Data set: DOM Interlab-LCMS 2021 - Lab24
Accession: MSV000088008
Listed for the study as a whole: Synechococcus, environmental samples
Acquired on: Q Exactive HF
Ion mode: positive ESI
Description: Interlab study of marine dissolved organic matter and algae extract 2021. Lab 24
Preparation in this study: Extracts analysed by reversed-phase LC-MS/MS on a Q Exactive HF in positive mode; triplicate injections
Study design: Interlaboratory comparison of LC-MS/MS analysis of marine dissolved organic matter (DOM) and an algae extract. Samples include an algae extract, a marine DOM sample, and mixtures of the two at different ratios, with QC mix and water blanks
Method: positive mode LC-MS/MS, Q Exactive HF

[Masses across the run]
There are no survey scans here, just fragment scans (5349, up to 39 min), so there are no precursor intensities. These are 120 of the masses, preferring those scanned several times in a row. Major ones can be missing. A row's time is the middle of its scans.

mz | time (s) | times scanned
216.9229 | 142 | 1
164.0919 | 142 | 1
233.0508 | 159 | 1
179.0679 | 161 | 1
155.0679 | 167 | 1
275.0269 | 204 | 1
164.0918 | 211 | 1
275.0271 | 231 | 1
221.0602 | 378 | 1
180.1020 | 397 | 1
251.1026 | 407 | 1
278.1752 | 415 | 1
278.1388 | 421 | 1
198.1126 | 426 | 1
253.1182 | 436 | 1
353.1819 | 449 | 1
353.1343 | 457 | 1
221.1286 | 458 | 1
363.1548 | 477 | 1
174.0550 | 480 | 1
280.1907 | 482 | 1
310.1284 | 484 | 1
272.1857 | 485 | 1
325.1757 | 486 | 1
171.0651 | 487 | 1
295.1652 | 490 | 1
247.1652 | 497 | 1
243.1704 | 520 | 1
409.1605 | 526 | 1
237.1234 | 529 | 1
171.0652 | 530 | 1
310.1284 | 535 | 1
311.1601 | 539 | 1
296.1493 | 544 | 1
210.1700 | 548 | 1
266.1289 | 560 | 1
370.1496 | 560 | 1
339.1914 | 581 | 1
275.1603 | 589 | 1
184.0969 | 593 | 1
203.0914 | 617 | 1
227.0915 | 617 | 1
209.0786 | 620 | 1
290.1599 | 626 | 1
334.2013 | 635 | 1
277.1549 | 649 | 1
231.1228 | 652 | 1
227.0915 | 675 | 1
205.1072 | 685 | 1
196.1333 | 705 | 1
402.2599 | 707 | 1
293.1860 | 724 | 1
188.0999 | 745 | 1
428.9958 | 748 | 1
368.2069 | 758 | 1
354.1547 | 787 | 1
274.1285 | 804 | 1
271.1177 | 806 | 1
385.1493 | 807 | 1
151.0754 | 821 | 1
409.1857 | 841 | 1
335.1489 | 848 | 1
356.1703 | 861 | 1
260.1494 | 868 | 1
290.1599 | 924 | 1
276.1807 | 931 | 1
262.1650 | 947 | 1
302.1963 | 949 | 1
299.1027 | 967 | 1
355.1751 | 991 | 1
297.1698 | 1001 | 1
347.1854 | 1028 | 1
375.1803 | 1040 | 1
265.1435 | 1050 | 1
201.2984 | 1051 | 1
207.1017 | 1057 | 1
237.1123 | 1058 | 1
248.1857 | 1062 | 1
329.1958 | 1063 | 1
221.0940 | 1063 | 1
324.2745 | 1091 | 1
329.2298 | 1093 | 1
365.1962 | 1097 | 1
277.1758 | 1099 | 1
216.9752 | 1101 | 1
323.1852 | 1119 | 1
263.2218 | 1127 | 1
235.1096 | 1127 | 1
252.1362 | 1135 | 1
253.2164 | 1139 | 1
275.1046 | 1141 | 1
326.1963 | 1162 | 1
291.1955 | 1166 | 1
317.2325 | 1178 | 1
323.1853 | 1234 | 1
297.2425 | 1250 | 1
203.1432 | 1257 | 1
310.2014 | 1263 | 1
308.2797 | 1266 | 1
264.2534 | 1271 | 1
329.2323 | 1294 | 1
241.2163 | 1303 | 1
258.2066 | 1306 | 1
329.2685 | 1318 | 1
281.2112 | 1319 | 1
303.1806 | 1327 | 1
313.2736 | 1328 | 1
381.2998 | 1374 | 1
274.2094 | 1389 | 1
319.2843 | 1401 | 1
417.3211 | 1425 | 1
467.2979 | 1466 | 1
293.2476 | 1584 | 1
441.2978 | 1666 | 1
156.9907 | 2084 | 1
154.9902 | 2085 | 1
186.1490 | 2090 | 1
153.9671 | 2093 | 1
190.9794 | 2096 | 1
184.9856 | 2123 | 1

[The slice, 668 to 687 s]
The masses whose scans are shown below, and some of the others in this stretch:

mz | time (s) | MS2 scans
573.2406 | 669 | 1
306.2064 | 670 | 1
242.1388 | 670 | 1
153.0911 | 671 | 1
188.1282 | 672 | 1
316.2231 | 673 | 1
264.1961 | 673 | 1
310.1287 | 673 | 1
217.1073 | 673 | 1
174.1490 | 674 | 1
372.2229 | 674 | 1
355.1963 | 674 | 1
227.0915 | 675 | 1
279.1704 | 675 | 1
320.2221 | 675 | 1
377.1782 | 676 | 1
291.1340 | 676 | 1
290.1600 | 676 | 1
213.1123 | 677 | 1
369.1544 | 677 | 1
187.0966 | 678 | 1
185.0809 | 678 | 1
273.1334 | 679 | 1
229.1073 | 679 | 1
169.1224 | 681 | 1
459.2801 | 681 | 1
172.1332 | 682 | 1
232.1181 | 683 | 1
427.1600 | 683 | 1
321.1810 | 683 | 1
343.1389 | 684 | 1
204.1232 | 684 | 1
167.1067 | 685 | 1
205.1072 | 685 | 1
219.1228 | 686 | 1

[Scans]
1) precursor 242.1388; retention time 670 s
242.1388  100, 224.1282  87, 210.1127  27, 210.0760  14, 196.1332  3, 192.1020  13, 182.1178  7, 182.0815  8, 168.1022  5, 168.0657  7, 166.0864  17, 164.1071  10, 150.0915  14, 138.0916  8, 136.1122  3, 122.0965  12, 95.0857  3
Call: C12H20NO4+; most likely C12H19NO4 as [M+H]+. No structure assigned.
Peaks: 242.1388 = C12H20NO4+ precursor; 224.1282 = C12H18NO3+; 210.1127 = C11H16NO3+; 192.1020 = C11H14NO2+; 182.1178 = C10H16NO2+; 182.0815 = C9H12NO3+; 168.1022 = C9H14NO2+; 168.0657 = C8H10NO3+; 166.0864 = C9H12NO2+; 164.1071 = C10H14NO+; 150.0915 = C9H12NO+; 138.0916 = C8H12NO+; 122.0965 = C8H12N+

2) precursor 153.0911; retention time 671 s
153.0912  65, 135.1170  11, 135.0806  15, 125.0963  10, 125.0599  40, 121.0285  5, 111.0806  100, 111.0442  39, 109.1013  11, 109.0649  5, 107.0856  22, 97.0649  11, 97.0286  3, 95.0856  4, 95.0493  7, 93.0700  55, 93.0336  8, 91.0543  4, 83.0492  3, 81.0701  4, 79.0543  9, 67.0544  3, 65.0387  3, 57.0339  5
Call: The ion is C9H13O2+.
Peaks: 153.0912 = C9H13O2+ precursor; 135.0806 = C9H11O+; 125.0963 = C8H13O+; 125.0599 = C7H9O2+; 111.0806 = C7H11O+; 111.0442 = C6H7O2+; 109.1013 = C8H13+; 109.0649 = C7H9O+; 107.0856 = C8H11+; 97.0649 = C6H9O+; 95.0856 = C7H11+; 95.0493 = C6H7O+; 93.0700 = C7H9+; 93.0336 = C6H5O+; 79.0543 = C6H7+; 57.0339 = C3H5O+

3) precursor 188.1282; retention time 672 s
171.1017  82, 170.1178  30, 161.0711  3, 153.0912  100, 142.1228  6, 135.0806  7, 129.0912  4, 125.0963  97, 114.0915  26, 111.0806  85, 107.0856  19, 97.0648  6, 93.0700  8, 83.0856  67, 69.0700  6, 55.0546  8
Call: The ion is C9H18NO3+.
Peaks: 171.1017 = C9H15O3+; 170.1178 = C9H16NO2+; 153.0912 = C9H13O2+; 135.0806 = C9H11O+; 125.0963 = C8H13O+; 111.0806 = C7H11O+; 107.0856 = C8H11+; 97.0648 = C6H9O+; 93.0700 = C7H9+; 83.0856 = C6H11+; 69.0700 = C5H9+; 55.0546 = C4H7+

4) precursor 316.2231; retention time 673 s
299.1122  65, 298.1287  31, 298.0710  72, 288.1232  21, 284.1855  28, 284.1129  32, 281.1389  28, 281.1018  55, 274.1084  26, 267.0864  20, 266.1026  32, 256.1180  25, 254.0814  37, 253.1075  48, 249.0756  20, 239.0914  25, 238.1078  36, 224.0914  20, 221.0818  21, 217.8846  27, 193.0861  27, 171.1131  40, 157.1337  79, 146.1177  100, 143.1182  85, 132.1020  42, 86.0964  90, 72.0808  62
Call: The ion is C15H30N3O4+. A better scan would help confirm this.

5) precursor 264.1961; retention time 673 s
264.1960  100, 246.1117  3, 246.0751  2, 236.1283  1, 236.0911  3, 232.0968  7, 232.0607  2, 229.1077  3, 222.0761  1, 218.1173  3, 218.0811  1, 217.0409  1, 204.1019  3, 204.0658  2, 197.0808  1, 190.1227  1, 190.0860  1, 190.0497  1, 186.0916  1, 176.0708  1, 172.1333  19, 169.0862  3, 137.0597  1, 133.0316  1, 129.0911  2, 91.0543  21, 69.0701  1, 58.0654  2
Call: C16H26NO2+; most likely C16H26NO2 as [M]+. No structure assigned.
Peaks: 264.1960 = C16H26NO2+ precursor; 190.1227 = C12H16NO+; 172.1333 = C9H18NO2+; 137.0597 = C8H9O2+; 129.0911 = C7H13O2+; 91.0543 = C7H7+; 69.0701 = C5H9+; 58.0654 = C3H8N+
Ranked candidates for C16H26NO2 [M]+: COC(=O)CCCCC[N+](C)(C)Cc1ccccc1 (in silico): 0.07; C[N+](C)(CCCCCCC(=O)O)Cc1ccccc1 (in silico): 0.03; none of these: 0.90

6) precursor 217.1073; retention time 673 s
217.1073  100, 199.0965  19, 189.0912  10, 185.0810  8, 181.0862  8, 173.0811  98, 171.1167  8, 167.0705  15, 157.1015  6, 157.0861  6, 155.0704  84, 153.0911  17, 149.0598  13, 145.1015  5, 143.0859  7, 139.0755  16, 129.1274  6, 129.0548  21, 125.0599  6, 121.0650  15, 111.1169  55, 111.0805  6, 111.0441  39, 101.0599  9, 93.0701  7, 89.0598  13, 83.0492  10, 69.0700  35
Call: Tentative composition C10H17O5+.
Peaks: 217.1073 = C10H17O5+ precursor; 199.0965 = C10H15O4+; 185.0810 = C9H13O4+; 181.0862 = C10H13O3+; 173.0811 = C8H13O4+; 167.0705 = C9H11O3+; 157.0861 = C8H13O3+; 155.0704 = C8H11O3+; 153.0911 = C9H13O2+; 149.0598 = C9H9O2+; 139.0755 = C8H11O2+; 129.1274 = C8H17O+; 129.0548 = C6H9O3+; 125.0599 = C7H9O2+; 121.0650 = C8H9O+; 111.1169 = C8H15+; 111.0805 = C7H11O+; 111.0441 = C6H7O2+; 101.0599 = C5H9O2+; 93.0701 = C7H9+; 89.0598 = C4H9O2+; 83.0492 = C5H7O+; 69.0700 = C5H9+

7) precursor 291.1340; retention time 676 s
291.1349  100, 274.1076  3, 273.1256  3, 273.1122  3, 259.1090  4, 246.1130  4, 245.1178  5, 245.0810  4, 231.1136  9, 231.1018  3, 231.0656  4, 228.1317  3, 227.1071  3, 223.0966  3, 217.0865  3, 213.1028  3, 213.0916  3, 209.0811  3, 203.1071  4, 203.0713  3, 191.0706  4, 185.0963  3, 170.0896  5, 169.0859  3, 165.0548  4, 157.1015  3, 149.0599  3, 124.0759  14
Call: The ion is C15H19N2O4+.
Peaks: 291.1349 = C15H19N2O4+ precursor; 274.1076 = C15H16NO4+; 259.1090 = C14H15N2O3+; 246.1130 = C14H16NO3+; 245.0810 = C14H13O4+; 231.1136 = C13H15N2O2+; 231.1018 = C14H15O3+; 231.0656 = C13H11O4+; 223.0966 = C12H15O4+; 217.0865 = C13H13O3+; 213.1028 = C13H13N2O+; 213.0916 = C14H13O2+; 209.0811 = C11H13O4+; 203.1071 = C13H15O2+; 203.0713 = C12H11O3+; 191.0706 = C11H11O3+; 185.0963 = C13H13O+; 169.0859 = C9H13O3+; 165.0548 = C9H9O3+; 157.1015 = C12H13+; 149.0599 = C9H9O2+; 124.0759 = C7H10NO+

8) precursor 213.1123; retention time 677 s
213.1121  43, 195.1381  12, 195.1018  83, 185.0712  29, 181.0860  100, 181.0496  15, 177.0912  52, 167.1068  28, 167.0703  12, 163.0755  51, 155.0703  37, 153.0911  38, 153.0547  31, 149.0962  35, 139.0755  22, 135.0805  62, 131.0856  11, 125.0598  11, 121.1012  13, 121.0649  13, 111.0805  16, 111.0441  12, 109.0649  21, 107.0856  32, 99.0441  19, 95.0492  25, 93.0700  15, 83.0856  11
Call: The ion is C11H17O4+.
Peaks: 213.1121 = C11H17O4+ precursor; 195.1018 = C11H15O3+; 181.0860 = C10H13O3+; 177.0912 = C11H13O2+; 167.1068 = C10H15O2+; 167.0703 = C9H11O3+; 163.0755 = C10H11O2+; 155.0703 = C8H11O3+; 153.0911 = C9H13O2+; 153.0547 = C8H9O3+; 149.0962 = C10H13O+; 139.0755 = C8H11O2+; 135.0805 = C9H11O+; 131.0856 = C10H11+; 125.0598 = C7H9O2+; 121.1012 = C9H13+; 121.0649 = C8H9O+; 111.0805 = C7H11O+; 111.0441 = C6H7O2+; 109.0649 = C7H9O+; 107.0856 = C8H11+; 99.0441 = C5H7O2+; 95.0492 = C6H7O+; 93.0700 = C7H9+; 83.0856 = C6H11+

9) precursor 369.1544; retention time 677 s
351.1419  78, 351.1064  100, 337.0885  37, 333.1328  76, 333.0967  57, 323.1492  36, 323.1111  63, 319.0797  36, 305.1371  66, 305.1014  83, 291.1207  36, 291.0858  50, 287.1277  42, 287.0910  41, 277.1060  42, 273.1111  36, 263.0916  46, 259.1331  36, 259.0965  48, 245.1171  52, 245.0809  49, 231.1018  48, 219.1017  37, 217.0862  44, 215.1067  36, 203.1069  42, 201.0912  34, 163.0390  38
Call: C18H25O8+; most likely C18H24O8 as [M+H]+. No structure assigned.
Peaks: 333.1328 = C18H21O6+; 323.1492 = C17H23O6+; 305.1014 = C16H17O6+; 291.0858 = C15H15O6+; 287.1277 = C17H19O4+; 287.0910 = C16H15O5+; 263.0916 = C14H15O5+; 259.1331 = C16H19O3+; 259.0965 = C15H15O4+; 245.1171 = C15H17O3+; 231.1018 = C14H15O3+; 219.1017 = C13H15O3+; 217.0862 = C13H13O3+; 215.1067 = C14H15O2+; 203.1069 = C13H15O2+; 201.0912 = C13H13O2+; 163.0390 = C9H7O3+

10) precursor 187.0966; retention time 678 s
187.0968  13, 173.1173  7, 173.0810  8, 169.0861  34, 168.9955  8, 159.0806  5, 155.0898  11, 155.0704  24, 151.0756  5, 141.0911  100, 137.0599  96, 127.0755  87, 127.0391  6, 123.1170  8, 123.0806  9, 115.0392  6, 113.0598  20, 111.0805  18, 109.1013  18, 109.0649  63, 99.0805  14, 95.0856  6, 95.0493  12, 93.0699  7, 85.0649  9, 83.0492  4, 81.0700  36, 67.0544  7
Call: C9H15O4+; most likely C9H14O4 as [M+H]+. No structure assigned.
Peaks: 187.0968 = C9H15O4+ precursor; 173.0810 = C8H13O4+; 169.0861 = C9H13O3+; 155.0704 = C8H11O3+; 151.0756 = C9H11O2+; 141.0911 = C8H13O2+; 137.0599 = C8H9O2+; 127.0755 = C7H11O2+; 127.0391 = C6H7O3+; 123.0806 = C8H11O+; 115.0392 = C5H7O3+; 113.0598 = C6H9O2+; 111.0805 = C7H11O+; 109.1013 = C8H13+; 109.0649 = C7H9O+; 99.0805 = C6H11O+; 95.0856 = C7H11+; 95.0493 = C6H7O+; 93.0699 = C7H9+; 85.0649 = C5H9O+; 81.0700 = C6H9+; 67.0544 = C5H7+

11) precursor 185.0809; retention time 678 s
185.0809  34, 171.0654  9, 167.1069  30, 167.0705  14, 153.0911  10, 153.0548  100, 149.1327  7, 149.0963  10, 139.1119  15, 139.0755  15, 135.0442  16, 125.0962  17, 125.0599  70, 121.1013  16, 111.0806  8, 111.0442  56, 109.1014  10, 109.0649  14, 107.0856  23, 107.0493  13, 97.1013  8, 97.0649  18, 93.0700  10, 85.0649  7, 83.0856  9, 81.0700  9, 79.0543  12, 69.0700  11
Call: The ion is C9H13O4+.
Peaks: 185.0809 = C9H13O4+ precursor; 171.0654 = C8H11O4+; 167.0705 = C9H11O3+; 153.0548 = C8H9O3+; 139.0755 = C8H11O2+; 135.0442 = C8H7O2+; 125.0599 = C7H9O2+; 111.0806 = C7H11O+; 111.0442 = C6H7O2+; 109.0649 = C7H9O+; 107.0856 = C8H11+; 107.0493 = C7H7O+; 97.1013 = C7H13+; 97.0649 = C6H9O+; 93.0700 = C7H9+; 85.0649 = C5H9O+; 83.0856 = C6H11+; 81.0700 = C6H9+; 79.0543 = C6H7+; 69.0700 = C5H9+

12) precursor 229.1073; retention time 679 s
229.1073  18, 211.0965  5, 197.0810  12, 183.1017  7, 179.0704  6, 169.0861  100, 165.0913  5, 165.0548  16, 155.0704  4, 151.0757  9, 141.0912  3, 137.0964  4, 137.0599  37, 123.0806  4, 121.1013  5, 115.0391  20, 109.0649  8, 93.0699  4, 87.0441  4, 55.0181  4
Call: C11H17O5+; most likely C11H16O5 as [M+H]+. No structure assigned.
Peaks: 229.1073 = C11H17O5+ precursor; 211.0965 = C11H15O4+; 197.0810 = C10H13O4+; 183.1017 = C10H15O3+; 179.0704 = C10H11O3+; 169.0861 = C9H13O3+; 165.0913 = C10H13O2+; 165.0548 = C9H9O3+; 151.0757 = C9H11O2+; 137.0599 = C8H9O2+; 123.0806 = C8H11O+; 121.1013 = C9H13+; 115.0391 = C5H7O3+; 109.0649 = C7H9O+; 55.0181 = C3H3O+

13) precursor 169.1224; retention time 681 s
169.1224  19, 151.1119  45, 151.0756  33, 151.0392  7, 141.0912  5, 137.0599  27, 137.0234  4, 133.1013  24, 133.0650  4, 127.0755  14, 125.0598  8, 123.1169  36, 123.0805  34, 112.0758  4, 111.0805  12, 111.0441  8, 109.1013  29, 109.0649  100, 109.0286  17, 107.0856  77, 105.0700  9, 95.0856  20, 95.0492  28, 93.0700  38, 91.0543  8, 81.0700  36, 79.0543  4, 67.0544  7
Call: The ion is C10H17O2+.
Peaks: 169.1224 = C10H17O2+ precursor; 151.1119 = C10H15O+; 141.0912 = C8H13O2+; 133.1013 = C10H13+; 127.0755 = C7H11O2+; 125.0598 = C7H9O2+; 123.1169 = C9H15+; 123.0805 = C8H11O+; 111.0805 = C7H11O+; 111.0441 = C6H7O2+; 109.1013 = C8H13+; 109.0649 = C7H9O+; 107.0856 = C8H11+; 105.0700 = C8H9+; 95.0856 = C7H11+; 95.0492 = C6H7O+; 93.0700 = C7H9+; 91.0543 = C7H7+; 81.0700 = C6H9+; 79.0543 = C6H7+; 67.0544 = C5H7+

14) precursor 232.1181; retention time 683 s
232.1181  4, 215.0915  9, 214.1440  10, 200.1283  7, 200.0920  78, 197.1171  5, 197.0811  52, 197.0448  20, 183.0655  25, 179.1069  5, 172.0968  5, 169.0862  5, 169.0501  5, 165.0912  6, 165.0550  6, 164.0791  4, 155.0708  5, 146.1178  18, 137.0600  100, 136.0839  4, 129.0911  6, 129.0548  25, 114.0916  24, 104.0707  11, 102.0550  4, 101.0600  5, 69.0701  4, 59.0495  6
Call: The ion is C10H18NO5+.
Peaks: 232.1181 = C10H18NO5+ precursor; 215.0915 = C10H15O5+; 200.0920 = C9H14NO4+; 197.0811 = C10H13O4+; 183.0655 = C9H11O4+; 172.0968 = C8H14NO3+; 169.0862 = C9H13O3+; 169.0501 = C8H9O4+; 165.0550 = C9H9O3+; 155.0708 = C8H11O3+; 137.0600 = C8H9O2+; 129.0911 = C7H13O2+; 129.0548 = C6H9O3+; 101.0600 = C5H9O2+; 59.0495 = C3H7O+

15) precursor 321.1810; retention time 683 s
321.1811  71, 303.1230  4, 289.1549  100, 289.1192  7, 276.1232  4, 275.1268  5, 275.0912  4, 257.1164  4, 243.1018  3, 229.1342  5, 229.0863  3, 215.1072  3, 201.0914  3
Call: Losses from the precursor: CH4O to 289.1549. Formula candidates: C17H25N2O4+, score 0.34. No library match.

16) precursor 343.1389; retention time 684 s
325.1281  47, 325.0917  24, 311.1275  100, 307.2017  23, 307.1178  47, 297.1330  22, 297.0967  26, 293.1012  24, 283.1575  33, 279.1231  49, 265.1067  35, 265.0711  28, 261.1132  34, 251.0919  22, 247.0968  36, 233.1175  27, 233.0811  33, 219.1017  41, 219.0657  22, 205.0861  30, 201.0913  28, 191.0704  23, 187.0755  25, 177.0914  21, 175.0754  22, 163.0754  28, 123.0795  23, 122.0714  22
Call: C16H23O8+; most likely C16H22O8 as [M+H]+. No structure assigned.
Peaks: 325.1281 = C16H21O7+; 307.1178 = C16H19O6+; 297.1330 = C15H21O6+; 297.0967 = C14H17O7+; 279.1231 = C15H19O5+; 265.1067 = C14H17O5+; 265.0711 = C13H13O6+; 261.1132 = C15H17O4+; 251.0919 = C13H15O5+; 247.0968 = C14H15O4+; 233.1175 = C14H17O3+; 233.0811 = C13H13O4+; 219.1017 = C13H15O3+; 205.0861 = C12H13O3+; 201.0913 = C13H13O2+; 191.0704 = C11H11O3+; 187.0755 = C12H11O2+; 177.0914 = C11H13O2+; 175.0754 = C11H11O2+; 163.0754 = C10H11O2+

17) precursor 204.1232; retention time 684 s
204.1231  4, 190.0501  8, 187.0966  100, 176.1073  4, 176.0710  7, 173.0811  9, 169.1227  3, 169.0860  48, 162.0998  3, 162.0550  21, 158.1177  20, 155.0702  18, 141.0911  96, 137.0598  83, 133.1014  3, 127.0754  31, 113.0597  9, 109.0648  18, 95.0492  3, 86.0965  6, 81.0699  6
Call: The ion is C9H18NO4+.
Peaks: 204.1231 = C9H18NO4+ precursor; 187.0966 = C9H15O4+; 173.0811 = C8H13O4+; 169.0860 = C9H13O3+; 158.1177 = C8H16NO2+; 155.0702 = C8H11O3+; 141.0911 = C8H13O2+; 137.0598 = C8H9O2+; 127.0754 = C7H11O2+; 113.0597 = C6H9O2+; 109.0648 = C7H9O+; 81.0699 = C6H9+

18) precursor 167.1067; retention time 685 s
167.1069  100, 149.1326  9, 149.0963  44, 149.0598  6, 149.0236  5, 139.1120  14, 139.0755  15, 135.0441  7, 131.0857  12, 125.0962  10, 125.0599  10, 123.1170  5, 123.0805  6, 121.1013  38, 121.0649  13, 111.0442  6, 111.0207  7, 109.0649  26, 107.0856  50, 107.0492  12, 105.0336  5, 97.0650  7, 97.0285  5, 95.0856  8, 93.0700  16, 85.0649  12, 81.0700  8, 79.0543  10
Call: The ion is C10H15O2+.
Peaks: 167.1069 = C10H15O2+ precursor; 149.0963 = C10H13O+; 139.1120 = C9H15O+; 139.0755 = C8H11O2+; 131.0857 = C10H11+; 125.0962 = C8H13O+; 125.0599 = C7H9O2+; 123.1170 = C9H15+; 123.0805 = C8H11O+; 121.1013 = C9H13+; 121.0649 = C8H9O+; 111.0442 = C6H7O2+; 109.0649 = C7H9O+; 107.0856 = C8H11+; 107.0492 = C7H7O+; 105.0336 = C7H5O+; 97.0650 = C6H9O+; 97.0285 = C5H5O2+; 95.0856 = C7H11+; 93.0700 = C7H9+; 85.0649 = C5H9O+; 81.0700 = C6H9+; 79.0543 = C6H7+

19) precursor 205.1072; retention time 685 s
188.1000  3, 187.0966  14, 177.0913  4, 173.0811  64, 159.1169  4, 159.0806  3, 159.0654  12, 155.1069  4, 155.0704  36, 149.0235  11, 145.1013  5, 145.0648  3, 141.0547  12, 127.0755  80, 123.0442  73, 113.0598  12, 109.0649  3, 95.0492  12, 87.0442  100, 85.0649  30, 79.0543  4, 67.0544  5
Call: C9H17O5+; most likely C9H16O5 as [M+H]+. No structure assigned.
Peaks: 187.0966 = C9H15O4+; 173.0811 = C8H13O4+; 159.0654 = C7H11O4+; 155.0704 = C8H11O3+; 141.0547 = C7H9O3+; 127.0755 = C7H11O2+; 123.0442 = C7H7O2+; 113.0598 = C6H9O2+; 95.0492 = C6H7O+; 87.0442 = C4H7O2+; 85.0649 = C5H9O+; 67.0544 = C5H7+

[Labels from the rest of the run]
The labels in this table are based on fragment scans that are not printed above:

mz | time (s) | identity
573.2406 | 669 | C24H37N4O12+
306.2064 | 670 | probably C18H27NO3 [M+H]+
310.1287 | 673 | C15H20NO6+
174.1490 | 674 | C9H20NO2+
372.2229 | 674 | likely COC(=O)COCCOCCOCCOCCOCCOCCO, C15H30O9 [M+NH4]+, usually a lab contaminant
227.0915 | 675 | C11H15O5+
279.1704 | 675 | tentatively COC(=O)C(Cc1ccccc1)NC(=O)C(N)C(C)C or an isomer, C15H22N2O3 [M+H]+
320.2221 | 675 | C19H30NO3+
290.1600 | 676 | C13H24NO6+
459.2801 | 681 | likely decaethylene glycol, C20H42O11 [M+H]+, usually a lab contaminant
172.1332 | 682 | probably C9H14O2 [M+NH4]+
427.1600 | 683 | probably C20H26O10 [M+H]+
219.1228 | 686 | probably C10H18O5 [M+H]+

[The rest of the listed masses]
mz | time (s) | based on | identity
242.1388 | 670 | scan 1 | probably C12H19NO4 [M+H]+
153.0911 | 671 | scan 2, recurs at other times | C9H13O2+ (perhaps background, or a peak's tail)
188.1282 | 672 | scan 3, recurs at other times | C9H18NO3+ (perhaps background, or a peak's tail)
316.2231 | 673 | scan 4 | probably C15H30N3O4+
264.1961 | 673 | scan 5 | probably C16H26NO2 [M]+
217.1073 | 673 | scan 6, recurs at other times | tentatively C10H17O5+ (perhaps background, or a peak's tail)
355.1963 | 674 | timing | probably [M+H]+ of the molecule that gives 372.2229 (likely COC(=O)COCCOCCOCCOCCOCCOCCO), usually a lab contaminant
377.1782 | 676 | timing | probably [M+Na]+ of the molecule that gives 372.2229 (likely COC(=O)COCCOCCOCCOCCOCCOCCO), usually a lab contaminant
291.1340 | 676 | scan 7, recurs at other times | C15H19N2O4+ (perhaps background, or a peak's tail)
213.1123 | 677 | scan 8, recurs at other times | C11H17O4+ (perhaps background, or a peak's tail)
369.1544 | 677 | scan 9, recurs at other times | probably C18H24O8 [M+H]+ (perhaps background, or a peak's tail)
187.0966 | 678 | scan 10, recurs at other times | probably C9H14O4 [M+H]+ (perhaps background, or a peak's tail)
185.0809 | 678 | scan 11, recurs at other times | C9H13O4+ (perhaps background, or a peak's tail)
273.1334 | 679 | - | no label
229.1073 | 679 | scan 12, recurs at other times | probably C11H16O5 [M+H]+ (perhaps background, or a peak's tail)
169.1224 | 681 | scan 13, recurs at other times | C10H17O2+ (perhaps background, or a peak's tail)
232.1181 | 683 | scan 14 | C10H18NO5+
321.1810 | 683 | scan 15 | no label
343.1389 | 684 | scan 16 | probably C16H22O8 [M+H]+
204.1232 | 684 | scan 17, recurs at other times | C9H18NO4+ (perhaps background, or a peak's tail)
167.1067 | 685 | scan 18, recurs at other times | C10H15O2+ (perhaps background, or a peak's tail)
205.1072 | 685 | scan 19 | probably C9H16O5 [M+H]+

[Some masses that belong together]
- At 674 s, 3 masses probably come from one molecule, likely COC(=O)COCCOCCOCCOCCOCCOCCO (C15H30O9), usually a lab contaminant: 372.2229 [M+NH4]+, 355.1963 [M+H]+ and 377.1782 [M+Na]+.